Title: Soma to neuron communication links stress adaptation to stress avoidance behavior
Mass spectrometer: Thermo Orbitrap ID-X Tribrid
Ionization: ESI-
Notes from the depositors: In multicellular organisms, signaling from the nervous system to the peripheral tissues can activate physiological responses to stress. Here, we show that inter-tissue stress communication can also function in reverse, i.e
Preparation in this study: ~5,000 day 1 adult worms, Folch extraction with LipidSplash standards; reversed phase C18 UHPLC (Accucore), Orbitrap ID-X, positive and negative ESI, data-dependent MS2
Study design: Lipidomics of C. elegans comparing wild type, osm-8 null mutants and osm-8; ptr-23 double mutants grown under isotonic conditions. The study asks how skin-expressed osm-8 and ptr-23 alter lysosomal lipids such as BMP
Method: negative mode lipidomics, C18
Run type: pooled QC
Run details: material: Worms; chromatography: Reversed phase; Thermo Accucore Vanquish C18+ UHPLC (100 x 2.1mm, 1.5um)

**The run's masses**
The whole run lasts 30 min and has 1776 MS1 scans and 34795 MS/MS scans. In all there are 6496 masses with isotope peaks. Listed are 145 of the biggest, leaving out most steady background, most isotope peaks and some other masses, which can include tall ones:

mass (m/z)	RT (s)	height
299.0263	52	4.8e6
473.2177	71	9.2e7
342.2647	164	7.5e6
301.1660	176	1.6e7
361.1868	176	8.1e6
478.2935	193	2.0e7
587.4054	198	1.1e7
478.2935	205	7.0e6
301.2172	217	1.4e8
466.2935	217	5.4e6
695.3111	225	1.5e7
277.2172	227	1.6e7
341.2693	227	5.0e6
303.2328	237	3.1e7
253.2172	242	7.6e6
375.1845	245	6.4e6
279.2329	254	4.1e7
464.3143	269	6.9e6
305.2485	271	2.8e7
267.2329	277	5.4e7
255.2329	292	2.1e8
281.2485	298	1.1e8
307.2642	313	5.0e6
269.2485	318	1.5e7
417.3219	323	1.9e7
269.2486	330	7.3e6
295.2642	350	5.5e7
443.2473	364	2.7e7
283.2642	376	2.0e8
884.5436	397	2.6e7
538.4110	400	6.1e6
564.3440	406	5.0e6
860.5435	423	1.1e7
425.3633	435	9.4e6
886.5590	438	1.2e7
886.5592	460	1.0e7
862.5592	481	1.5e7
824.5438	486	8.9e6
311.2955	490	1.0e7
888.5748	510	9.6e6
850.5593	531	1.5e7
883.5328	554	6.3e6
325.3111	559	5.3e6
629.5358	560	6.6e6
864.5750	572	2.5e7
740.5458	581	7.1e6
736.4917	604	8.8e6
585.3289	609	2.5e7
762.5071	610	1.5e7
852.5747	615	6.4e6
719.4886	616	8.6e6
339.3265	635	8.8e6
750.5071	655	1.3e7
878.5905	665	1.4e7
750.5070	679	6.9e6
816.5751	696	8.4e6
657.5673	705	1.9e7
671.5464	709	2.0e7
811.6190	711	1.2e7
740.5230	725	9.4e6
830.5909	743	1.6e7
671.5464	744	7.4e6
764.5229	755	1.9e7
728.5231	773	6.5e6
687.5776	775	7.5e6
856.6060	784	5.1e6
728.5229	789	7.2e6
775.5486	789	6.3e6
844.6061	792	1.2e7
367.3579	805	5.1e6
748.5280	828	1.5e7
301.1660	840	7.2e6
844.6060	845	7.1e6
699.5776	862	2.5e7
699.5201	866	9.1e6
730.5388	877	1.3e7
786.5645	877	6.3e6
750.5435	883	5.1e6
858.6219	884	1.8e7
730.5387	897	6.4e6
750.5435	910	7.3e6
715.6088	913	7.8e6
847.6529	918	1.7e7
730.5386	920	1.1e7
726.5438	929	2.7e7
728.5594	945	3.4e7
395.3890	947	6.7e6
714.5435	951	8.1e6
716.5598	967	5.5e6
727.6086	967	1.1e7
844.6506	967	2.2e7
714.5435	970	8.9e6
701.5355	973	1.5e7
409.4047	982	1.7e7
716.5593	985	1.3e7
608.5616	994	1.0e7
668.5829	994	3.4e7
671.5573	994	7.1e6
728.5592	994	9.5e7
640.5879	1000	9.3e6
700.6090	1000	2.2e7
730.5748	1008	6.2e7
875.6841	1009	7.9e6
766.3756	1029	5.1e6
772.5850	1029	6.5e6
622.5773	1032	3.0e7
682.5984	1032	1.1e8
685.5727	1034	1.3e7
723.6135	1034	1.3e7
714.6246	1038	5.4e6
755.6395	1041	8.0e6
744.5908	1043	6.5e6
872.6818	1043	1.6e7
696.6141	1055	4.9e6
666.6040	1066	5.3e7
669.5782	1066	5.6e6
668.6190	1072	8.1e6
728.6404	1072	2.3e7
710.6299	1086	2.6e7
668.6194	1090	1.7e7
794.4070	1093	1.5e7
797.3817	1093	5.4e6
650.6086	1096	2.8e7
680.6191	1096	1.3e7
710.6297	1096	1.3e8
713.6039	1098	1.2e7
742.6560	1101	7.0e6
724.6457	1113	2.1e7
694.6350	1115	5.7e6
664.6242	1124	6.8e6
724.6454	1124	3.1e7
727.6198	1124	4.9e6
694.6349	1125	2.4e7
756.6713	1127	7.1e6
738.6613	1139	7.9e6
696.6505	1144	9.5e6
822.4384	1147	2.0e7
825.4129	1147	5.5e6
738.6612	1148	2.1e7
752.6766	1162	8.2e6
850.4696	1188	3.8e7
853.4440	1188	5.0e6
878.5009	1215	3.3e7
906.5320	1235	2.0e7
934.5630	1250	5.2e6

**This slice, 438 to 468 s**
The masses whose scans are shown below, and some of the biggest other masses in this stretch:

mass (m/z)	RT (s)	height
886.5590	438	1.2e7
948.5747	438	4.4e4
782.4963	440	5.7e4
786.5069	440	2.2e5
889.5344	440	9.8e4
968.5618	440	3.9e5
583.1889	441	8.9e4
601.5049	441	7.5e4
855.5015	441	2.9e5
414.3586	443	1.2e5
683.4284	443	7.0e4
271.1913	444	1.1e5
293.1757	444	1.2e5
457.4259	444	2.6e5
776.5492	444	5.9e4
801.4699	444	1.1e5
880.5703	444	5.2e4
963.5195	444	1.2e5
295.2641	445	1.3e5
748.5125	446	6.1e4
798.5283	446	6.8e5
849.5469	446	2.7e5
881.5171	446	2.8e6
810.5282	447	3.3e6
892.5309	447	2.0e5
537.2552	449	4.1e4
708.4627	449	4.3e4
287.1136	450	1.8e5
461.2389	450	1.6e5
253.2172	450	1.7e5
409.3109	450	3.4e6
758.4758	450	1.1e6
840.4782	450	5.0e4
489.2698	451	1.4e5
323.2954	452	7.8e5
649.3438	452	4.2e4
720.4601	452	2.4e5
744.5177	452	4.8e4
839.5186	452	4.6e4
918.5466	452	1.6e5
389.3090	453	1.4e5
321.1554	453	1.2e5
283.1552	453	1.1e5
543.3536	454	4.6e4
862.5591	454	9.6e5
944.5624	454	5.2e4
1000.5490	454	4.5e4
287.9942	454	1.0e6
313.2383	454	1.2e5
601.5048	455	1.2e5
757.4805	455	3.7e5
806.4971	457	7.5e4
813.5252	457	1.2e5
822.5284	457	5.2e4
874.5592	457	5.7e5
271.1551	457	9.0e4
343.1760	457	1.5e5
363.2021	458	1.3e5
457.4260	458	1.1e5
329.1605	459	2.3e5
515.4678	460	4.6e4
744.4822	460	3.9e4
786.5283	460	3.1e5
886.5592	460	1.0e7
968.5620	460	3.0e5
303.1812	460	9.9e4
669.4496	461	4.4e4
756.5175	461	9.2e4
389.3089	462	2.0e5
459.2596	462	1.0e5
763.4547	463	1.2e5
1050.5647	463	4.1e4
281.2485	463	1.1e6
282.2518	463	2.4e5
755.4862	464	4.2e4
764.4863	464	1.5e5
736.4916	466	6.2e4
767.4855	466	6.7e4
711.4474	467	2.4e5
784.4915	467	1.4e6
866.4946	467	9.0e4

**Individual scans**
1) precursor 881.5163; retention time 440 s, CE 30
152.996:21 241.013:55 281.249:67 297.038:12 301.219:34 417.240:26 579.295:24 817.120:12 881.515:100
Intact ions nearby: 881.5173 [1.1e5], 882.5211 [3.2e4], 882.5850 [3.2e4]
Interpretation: phosphatidylinositol; PI 18:1_20:5; C47H79O13P; [M-H]-. Double-bond positions are not determined.
Peaks:
- m/z 881.515 precursor
- m/z 579.295 C27H48O11P-
- m/z 297.038 C9H14O9P-
- m/z 281.249 C18H33O2-
- m/z 152.996 C3H6O5P-

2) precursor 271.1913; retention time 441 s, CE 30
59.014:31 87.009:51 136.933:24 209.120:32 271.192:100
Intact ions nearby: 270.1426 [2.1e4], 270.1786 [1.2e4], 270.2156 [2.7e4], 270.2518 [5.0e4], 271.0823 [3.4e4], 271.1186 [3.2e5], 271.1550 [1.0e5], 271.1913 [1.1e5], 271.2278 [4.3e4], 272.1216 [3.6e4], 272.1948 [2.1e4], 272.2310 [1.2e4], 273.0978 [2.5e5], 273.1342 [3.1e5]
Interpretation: The ion is C15H27O4-.
Peaks:
- m/z 271.192 precursor
- m/z 87.009 C3H3O3-
- m/z 59.014 C2H3O2-

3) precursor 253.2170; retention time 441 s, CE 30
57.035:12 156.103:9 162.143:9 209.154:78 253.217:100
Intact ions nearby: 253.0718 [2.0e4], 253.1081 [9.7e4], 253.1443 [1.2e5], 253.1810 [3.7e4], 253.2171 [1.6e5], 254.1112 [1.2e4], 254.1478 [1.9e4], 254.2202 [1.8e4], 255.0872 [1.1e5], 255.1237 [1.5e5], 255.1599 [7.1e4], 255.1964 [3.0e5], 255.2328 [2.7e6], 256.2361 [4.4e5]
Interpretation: The ion is C16H29O2-. May be an in-source fragment.
Peaks:
- m/z 253.217 precursor
- m/z 209.154 C13H21O2- loss of C3H8
- m/z 57.035 C3H5O-

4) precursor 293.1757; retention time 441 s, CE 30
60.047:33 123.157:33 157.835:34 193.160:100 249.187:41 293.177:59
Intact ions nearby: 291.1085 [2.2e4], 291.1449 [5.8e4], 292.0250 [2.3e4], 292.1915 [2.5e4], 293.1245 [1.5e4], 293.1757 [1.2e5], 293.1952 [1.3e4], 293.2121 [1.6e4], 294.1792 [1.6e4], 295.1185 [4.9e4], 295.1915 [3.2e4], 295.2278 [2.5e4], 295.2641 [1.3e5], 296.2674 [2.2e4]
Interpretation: The ion is C17H25O4-.
Peaks:
- m/z 293.177 precursor
- m/z 249.187 C16H25O2- loss of CO2
- m/z 193.160 C13H21O-

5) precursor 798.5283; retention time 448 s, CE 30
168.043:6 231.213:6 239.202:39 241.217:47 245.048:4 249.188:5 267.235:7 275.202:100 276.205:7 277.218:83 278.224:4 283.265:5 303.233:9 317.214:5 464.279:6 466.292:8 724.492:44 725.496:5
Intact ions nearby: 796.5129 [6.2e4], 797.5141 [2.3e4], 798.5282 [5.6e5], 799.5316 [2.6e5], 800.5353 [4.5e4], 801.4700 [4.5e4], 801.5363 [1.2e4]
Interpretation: Fragments are those of a phosphatidylcholine. Mass fits PC 33:4, C41H74NO8P, as [M+CH3COO]-.
Peaks:
- m/z 724.492 C40H71NO8P- loss of C3H6O2
- m/z 464.279 C22H43NO7P-
- m/z 303.233 C20H31O2-
- m/z 283.265 C18H35O2-
- m/z 277.218 C18H29O2-
- m/z 275.202 C18H27O2-
- m/z 241.217 C15H29O2-
- m/z 239.202 C15H27O2-
- m/z 231.213 C17H27-
- m/z 168.043 C4H11NO4P-

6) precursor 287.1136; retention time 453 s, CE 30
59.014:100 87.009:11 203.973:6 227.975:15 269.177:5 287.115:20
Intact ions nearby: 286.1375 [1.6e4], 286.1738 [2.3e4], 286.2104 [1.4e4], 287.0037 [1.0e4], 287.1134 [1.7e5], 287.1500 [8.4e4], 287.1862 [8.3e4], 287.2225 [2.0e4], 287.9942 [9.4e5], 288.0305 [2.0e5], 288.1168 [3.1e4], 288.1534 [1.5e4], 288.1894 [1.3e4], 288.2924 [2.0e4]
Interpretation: Best ion formula, uncertain: C13H19O7-. The spectrum may be mixed.
Peaks:
- m/z 287.115 precursor
- m/z 87.009 C3H3O3-
- m/z 59.014 C2H3O2-

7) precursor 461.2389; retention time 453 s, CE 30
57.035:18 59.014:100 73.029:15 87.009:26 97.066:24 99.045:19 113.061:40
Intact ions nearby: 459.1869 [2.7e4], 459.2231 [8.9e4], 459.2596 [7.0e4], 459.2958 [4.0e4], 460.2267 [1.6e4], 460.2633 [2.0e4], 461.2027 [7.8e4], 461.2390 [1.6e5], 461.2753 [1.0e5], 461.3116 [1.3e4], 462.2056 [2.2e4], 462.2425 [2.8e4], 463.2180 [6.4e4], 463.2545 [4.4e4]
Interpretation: Best ion formula, uncertain: C22H37O10-. The spectrum may be mixed.
Peaks:
- m/z 113.061 C6H9O2-
- m/z 99.045 C5H7O2-
- m/z 97.066 C6H9O-
- m/z 87.009 C3H3O3-
- m/z 73.029 C3H5O2-
- m/z 59.014 C2H3O2-
- m/z 57.035 C3H5O-

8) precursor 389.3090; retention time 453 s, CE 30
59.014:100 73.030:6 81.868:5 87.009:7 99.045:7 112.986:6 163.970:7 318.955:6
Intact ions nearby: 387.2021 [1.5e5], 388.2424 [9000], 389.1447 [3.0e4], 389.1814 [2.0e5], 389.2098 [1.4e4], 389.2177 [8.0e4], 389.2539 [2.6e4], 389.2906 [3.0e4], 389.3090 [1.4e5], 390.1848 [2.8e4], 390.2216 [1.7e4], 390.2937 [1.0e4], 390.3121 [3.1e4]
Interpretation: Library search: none. Formula candidates: C22H45O3S- 0.49. The spectrum may be mixed.

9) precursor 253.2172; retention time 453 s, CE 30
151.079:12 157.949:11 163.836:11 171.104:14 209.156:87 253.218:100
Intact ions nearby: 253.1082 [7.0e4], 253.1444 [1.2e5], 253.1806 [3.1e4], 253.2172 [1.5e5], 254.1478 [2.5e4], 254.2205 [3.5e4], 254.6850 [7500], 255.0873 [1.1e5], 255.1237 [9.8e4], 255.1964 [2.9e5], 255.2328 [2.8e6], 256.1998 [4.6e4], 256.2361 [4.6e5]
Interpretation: Likely formula C16H30O2 ([M-H]-, ion C16H29O2-). The spectrum may be mixed.
Peaks:
- m/z 253.218 precursor
- m/z 209.156 C13H21O2- loss of C3H8

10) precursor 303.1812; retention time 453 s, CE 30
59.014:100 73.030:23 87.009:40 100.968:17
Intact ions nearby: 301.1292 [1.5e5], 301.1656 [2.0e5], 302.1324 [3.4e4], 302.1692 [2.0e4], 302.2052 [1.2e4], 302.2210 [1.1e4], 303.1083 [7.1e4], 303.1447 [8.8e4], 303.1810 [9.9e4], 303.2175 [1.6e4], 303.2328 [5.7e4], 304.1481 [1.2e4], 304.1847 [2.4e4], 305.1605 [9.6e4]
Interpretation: Best ion formula, uncertain: C15H27O6-. The spectrum may be mixed.
Peaks:
- m/z 87.009 C3H3O3-
- m/z 73.030 C3H5O2-
- m/z 59.014 C2H3O2-

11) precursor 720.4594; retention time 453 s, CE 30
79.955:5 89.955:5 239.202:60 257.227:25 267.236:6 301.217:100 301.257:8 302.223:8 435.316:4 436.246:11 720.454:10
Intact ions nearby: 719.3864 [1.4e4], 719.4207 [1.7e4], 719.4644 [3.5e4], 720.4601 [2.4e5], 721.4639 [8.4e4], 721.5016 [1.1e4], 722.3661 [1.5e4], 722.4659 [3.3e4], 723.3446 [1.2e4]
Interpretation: Likely formula C40H68NO8P ([M-H]-, ion C40H67NO8P-). Class: Glycerophospholipids.
Peaks:
- m/z 720.454 precursor
- m/z 436.246 C20H39NO7P-
- m/z 301.217 C20H29O2-
- m/z 257.227 C19H29-
- m/z 239.202 C15H27O2-

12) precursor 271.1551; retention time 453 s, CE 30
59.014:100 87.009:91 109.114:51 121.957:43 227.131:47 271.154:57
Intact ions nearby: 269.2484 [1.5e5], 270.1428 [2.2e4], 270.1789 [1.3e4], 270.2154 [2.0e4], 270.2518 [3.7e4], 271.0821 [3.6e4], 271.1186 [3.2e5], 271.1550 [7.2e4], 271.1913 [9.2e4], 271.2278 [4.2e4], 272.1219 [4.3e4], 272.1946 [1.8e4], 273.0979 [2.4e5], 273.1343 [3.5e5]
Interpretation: Best ion formula, uncertain: C14H23O5-. The spectrum may be mixed.
Peaks:
- m/z 271.154 precursor
- m/z 87.009 C3H3O3-
- m/z 59.014 C2H3O2-

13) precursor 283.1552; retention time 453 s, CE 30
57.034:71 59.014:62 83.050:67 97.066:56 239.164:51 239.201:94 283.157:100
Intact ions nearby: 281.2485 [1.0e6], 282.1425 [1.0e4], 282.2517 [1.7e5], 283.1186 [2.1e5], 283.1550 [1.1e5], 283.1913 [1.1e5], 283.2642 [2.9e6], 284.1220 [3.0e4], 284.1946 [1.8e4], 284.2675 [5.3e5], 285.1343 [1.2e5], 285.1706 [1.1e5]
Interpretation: The ion is C15H23O5-. The spectrum may be mixed.
Peaks:
- m/z 283.157 precursor
- m/z 97.066 C6H9O-
- m/z 83.050 C5H7O-
- m/z 59.014 C2H3O2-
- m/z 57.034 C3H5O-

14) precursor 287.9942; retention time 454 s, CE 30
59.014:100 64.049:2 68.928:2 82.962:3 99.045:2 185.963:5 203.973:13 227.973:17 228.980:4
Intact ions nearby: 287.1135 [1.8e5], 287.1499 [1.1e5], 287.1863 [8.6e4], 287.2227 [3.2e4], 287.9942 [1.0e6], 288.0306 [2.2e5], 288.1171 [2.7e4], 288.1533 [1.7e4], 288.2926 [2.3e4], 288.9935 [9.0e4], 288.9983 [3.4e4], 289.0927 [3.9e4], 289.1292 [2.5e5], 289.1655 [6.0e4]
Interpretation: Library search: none. Formula candidates: C8H8N3O5P2- 0.71. Top candidate: [M-H]- of C8H9N3O5P2. Assuming C8H8N3O5P2-: assigned ions: 227.973 C6H4N3O3P2-, 203.973 C4H4N3O3P2-, 59.014 C2H3O2-. Neutral losses: C2H4O2 to 227.973.

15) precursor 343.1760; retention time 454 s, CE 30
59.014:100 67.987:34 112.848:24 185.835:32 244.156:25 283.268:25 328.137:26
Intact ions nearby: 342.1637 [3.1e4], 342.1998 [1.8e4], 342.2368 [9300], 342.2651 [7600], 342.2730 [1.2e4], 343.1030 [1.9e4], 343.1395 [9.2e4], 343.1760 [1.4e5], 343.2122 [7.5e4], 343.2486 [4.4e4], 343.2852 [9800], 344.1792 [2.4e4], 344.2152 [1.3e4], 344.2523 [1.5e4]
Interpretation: Best ion formula, uncertain: C17H27O7-. Some main peaks are unassigned, so the spectrum may be mixed. The spectrum may be mixed.

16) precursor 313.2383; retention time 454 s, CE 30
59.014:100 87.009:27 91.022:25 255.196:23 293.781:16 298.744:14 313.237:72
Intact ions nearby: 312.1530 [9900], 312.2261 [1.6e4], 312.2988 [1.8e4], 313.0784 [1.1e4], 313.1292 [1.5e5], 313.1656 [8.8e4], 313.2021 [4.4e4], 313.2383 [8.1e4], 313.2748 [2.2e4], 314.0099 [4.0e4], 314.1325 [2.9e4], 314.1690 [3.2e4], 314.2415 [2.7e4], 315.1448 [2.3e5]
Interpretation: Best ion formula, uncertain: C18H33O4-. The spectrum may be mixed.
Peaks:
- m/z 313.237 precursor
- m/z 255.196 C15H27O3- loss of C3H6O
- m/z 87.009 C3H3O3-
- m/z 59.014 C2H3O2-

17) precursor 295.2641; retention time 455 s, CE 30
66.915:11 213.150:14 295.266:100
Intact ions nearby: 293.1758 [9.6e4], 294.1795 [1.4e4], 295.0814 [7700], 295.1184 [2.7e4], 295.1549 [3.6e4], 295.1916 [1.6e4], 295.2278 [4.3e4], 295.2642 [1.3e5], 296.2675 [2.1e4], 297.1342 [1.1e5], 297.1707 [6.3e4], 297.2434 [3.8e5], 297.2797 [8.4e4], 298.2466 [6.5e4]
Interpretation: The ion is C19H35O2-. A better scan would help confirm this. The spectrum may be mixed.

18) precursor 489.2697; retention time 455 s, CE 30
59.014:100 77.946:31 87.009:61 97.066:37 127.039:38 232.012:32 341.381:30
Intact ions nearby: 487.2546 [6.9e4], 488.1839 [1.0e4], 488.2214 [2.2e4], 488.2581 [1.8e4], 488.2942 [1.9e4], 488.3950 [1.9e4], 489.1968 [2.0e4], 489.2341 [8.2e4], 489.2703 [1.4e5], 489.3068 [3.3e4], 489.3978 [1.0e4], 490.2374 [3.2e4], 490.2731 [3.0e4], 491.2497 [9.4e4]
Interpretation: Best ion formula, uncertain: C24H41O10-. A better scan would help confirm this. The spectrum may be mixed.
Peaks:
- m/z 127.039 C6H7O3-
- m/z 97.066 C6H9O-
- m/z 87.009 C3H3O3-
- m/z 59.014 C2H3O2-

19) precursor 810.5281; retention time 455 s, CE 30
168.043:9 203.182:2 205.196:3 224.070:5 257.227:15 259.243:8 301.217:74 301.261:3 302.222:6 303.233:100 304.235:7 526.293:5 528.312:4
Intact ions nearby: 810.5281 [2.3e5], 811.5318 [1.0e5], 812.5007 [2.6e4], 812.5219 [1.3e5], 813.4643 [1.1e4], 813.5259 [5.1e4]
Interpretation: Best ion formula, uncertain: C44H77NO10P-. Class: Glycerophospholipids.
Peaks:
- m/z 526.293 C27H45NO7P-
- m/z 303.233 C20H31O2-
- m/z 301.217 C20H29O2-
- m/z 259.243 C19H31-
- m/z 257.227 C19H29-
- m/z 224.070 C7H15NO5P-
- m/z 168.043 C4H11NO4P-

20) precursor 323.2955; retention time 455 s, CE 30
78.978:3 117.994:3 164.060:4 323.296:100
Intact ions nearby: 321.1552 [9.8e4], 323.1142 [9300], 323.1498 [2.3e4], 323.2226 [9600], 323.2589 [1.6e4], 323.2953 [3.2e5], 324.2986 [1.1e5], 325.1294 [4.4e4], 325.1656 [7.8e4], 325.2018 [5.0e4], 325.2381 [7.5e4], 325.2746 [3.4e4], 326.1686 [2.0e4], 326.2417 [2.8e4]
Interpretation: Best ion formula, uncertain: C21H39O2-. A better scan would help confirm this.

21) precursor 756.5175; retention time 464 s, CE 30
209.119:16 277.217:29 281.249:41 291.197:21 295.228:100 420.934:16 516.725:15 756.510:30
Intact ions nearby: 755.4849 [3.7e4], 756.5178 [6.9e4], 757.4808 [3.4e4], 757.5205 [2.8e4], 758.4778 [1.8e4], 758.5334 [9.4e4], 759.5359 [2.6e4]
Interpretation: Likely formula C41H76NO9P ([M-H]-, ion C41H75NO9P-). Class: Glycerophospholipids.
Peaks:
- m/z 756.510 precursor
- m/z 295.228 C18H31O3-
- m/z 291.197 C18H27O3-
- m/z 281.249 C18H33O2-
- m/z 277.217 C18H29O2-
- m/z 209.119 C12H17O3-

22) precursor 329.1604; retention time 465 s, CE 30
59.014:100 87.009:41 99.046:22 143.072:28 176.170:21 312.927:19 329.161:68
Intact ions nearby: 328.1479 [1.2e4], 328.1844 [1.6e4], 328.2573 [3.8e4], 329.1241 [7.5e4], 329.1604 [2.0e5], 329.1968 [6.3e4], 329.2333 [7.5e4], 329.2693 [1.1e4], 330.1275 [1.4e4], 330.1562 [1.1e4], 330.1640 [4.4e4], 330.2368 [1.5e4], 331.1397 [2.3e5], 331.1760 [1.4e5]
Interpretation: Best ion formula, uncertain: C16H25O7-. A better scan would help confirm this. The spectrum may be mixed.
Peaks:
- m/z 329.161 precursor
- m/z 143.072 C7H11O3-
- m/z 99.046 C5H7O2-
- m/z 87.009 C3H3O3-
- m/z 59.014 C2H3O2-

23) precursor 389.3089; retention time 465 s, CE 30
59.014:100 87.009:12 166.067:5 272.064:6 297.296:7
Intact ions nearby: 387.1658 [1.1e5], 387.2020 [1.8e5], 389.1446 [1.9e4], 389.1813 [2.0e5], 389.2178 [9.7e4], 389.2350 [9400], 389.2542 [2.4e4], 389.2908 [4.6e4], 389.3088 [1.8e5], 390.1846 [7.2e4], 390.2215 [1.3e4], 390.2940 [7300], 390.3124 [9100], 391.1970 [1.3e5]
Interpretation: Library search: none. Formula candidates: C22H45O3S- 0.31. The spectrum may be mixed.

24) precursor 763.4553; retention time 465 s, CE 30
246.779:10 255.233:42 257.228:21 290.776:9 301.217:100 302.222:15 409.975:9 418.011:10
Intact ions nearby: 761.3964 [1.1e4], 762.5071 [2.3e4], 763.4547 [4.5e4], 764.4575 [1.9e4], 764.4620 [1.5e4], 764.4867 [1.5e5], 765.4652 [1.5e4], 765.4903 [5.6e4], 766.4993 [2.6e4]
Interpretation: Best ion formula, uncertain: C42H68O10P-.
Peaks:
- m/z 301.217 C20H29O2-
- m/z 257.228 C19H29-
- m/z 255.233 C16H31O2-

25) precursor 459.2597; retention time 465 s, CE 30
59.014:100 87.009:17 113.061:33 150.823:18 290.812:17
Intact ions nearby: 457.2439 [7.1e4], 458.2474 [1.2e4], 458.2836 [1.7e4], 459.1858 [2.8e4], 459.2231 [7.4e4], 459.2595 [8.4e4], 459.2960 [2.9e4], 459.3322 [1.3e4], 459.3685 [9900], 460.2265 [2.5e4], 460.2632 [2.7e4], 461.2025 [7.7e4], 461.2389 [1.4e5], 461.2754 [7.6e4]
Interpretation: Best ion formula, uncertain: C23H39O9-. A better scan would help confirm this. The spectrum may be mixed.
Peaks:
- m/z 113.061 C6H9O2-
- m/z 87.009 C3H3O3-
- m/z 59.014 C2H3O2-

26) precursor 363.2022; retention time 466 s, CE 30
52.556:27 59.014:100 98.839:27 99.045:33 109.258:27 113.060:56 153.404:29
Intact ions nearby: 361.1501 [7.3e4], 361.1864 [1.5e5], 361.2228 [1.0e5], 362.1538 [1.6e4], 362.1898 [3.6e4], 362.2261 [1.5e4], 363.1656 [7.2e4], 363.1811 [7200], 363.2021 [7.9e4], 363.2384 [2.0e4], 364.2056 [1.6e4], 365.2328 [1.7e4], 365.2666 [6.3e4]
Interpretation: Best ion formula, uncertain: C17H31O8-. The spectrum may be mixed.
Peaks:
- m/z 113.060 C6H9O2-
- m/z 99.045 C5H7O2-
- m/z 59.014 C2H3O2-

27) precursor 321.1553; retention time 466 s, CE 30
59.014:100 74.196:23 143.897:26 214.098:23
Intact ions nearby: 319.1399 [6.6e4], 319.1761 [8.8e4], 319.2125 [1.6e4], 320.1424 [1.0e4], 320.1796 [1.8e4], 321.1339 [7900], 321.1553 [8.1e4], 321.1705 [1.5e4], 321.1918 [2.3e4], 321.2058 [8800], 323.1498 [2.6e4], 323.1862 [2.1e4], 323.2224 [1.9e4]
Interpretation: Best ion formula, uncertain: C14H25O8-.
Peaks:
- m/z 59.014 C2H3O2-

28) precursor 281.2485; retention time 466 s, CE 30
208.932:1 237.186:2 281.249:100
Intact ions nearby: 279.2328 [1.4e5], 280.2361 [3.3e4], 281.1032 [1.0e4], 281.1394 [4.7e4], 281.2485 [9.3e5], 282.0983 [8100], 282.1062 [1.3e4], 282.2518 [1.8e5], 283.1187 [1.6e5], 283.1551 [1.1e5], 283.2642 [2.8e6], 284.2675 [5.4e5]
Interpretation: Best ion formula, uncertain: C18H33O2-. A better scan would help confirm this.
Peaks:
- m/z 281.249 precursor
- m/z 237.186 C15H25O2- loss of C3H8

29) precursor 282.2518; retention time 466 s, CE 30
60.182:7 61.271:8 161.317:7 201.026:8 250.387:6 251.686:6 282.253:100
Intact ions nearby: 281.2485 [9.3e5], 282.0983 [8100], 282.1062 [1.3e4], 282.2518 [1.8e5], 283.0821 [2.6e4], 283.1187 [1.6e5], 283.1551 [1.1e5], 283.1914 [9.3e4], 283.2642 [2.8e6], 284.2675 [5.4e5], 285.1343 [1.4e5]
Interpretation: Best ion formula, uncertain: C18H33O2-. What was isolated is the M+1 isotope of that ion.

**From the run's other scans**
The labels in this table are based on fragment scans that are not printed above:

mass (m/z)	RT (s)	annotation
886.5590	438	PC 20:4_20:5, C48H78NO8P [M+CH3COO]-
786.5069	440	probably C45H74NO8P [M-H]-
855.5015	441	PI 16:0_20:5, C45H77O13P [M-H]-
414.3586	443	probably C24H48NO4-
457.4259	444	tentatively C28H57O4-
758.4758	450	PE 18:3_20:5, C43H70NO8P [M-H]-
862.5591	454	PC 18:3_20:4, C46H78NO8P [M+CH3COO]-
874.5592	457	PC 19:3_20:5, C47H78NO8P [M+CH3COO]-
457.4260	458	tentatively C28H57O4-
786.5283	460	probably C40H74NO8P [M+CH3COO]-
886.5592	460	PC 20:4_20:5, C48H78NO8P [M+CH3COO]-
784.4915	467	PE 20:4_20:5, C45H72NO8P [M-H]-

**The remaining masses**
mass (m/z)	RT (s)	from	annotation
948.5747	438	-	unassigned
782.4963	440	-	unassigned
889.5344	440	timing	probably [M+NO3]- of the molecule that gives 886.5590 (PC 20:4_20:5)
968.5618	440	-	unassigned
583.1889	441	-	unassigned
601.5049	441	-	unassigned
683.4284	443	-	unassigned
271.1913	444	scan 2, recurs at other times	C15H27O4- (perhaps background, or a peak's tail)
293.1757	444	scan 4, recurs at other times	C17H25O4- (perhaps background, or a peak's tail)
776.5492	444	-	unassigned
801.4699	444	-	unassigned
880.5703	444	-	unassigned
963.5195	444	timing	probably [M-H+CH3COONa]- of the molecule that gives 881.5171 (PI 18:1_20:5)
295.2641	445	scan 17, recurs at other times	probably C19H35O2- (the spectrum may be mixed) (perhaps background, or a peak's tail)
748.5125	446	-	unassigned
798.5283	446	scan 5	PC 33:4, C41H74NO8P [M+CH3COO]-
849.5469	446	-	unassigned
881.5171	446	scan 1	PI 18:1_20:5, C47H79O13P [M-H]-
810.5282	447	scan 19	tentatively C44H77NO10P-
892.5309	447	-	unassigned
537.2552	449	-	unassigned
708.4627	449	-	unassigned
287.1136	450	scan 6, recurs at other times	tentatively C13H19O7- (the spectrum may be mixed) (perhaps background, or a peak's tail)
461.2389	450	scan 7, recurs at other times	tentatively C22H37O10- (the spectrum may be mixed) (perhaps background, or a peak's tail)
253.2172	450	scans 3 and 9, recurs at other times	probably C16H30O2 [M-H]- (the spectrum may be mixed) (perhaps background, or a peak's tail)
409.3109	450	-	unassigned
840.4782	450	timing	probably [M-H+CH3COONa]- of the molecule that gives 758.4758 (PE 18:3_20:5)
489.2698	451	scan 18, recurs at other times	tentatively C24H41O10- (the spectrum may be mixed) (perhaps background, or a peak's tail)
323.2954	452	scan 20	tentatively C21H39O2-
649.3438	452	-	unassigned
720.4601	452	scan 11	probably C40H68NO8P [M-H]-
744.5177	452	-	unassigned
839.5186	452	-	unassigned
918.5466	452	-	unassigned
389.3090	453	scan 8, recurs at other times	unassigned (perhaps background, or a peak's tail)
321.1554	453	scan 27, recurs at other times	tentatively C14H25O8- (perhaps background, or a peak's tail)
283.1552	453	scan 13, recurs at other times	C15H23O5- (the spectrum may be mixed) (perhaps background, or a peak's tail)
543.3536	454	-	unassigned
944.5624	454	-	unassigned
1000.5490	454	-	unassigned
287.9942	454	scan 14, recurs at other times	unassigned (perhaps background, or a peak's tail)
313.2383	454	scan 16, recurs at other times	tentatively C18H33O4- (the spectrum may be mixed) (perhaps background, or a peak's tail)
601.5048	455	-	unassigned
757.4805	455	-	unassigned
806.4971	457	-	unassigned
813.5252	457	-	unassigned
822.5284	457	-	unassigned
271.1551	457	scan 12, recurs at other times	tentatively C14H23O5- (the spectrum may be mixed) (perhaps background, or a peak's tail)
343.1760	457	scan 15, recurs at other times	tentatively C17H27O7- (the spectrum may be mixed) (perhaps background, or a peak's tail)
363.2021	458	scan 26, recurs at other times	tentatively C17H31O8- (the spectrum may be mixed) (perhaps background, or a peak's tail)
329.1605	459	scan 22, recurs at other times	tentatively C16H25O7- (the spectrum may be mixed) (perhaps background, or a peak's tail)
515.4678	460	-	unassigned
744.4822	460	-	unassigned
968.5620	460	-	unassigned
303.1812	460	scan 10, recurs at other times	tentatively C15H27O6- (the spectrum may be mixed) (perhaps background, or a peak's tail)
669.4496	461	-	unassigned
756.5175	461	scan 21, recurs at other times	probably C41H76NO9P [M-H]- (perhaps background, or a peak's tail)
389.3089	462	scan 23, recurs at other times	unassigned (perhaps background, or a peak's tail)
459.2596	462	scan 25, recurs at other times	tentatively C23H39O9- (the spectrum may be mixed) (perhaps background, or a peak's tail)
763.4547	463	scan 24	tentatively C42H68O10P-
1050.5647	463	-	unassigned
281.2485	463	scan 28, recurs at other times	tentatively C18H33O2- (perhaps background, or a peak's tail)
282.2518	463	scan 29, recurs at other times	perhaps an isotope peak of C18H33O2- (perhaps background, or a peak's tail)
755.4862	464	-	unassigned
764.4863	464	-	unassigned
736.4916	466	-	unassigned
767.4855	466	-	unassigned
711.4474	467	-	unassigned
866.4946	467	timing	probably [M-H+CH3COONa]- of the molecule that gives 784.4915 (PE 20:4_20:5)

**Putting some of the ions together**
- At 438 s, 2 masses probably come from one molecule, PC 20:4_20:5 (C48H78NO8P): 886.5590 [M+CH3COO]- and 889.5344 [M+NO3]-.
- At 446 s, 2 masses probably come from one molecule, PI 18:1_20:5 (C47H79O13P): 881.5171 [M-H]- and 963.5195 [M-H+CH3COONa]-.
- At 450 s, 2 masses probably come from one molecule, PE 18:3_20:5 (C43H70NO8P): 758.4758 [M-H]- and 840.4782 [M-H+CH3COONa]-.
- At 467 s, 2 masses probably come from one molecule, PE 20:4_20:5 (C45H72NO8P): 784.4915 [M-H]- and 866.4946 [M-H+CH3COONa]-.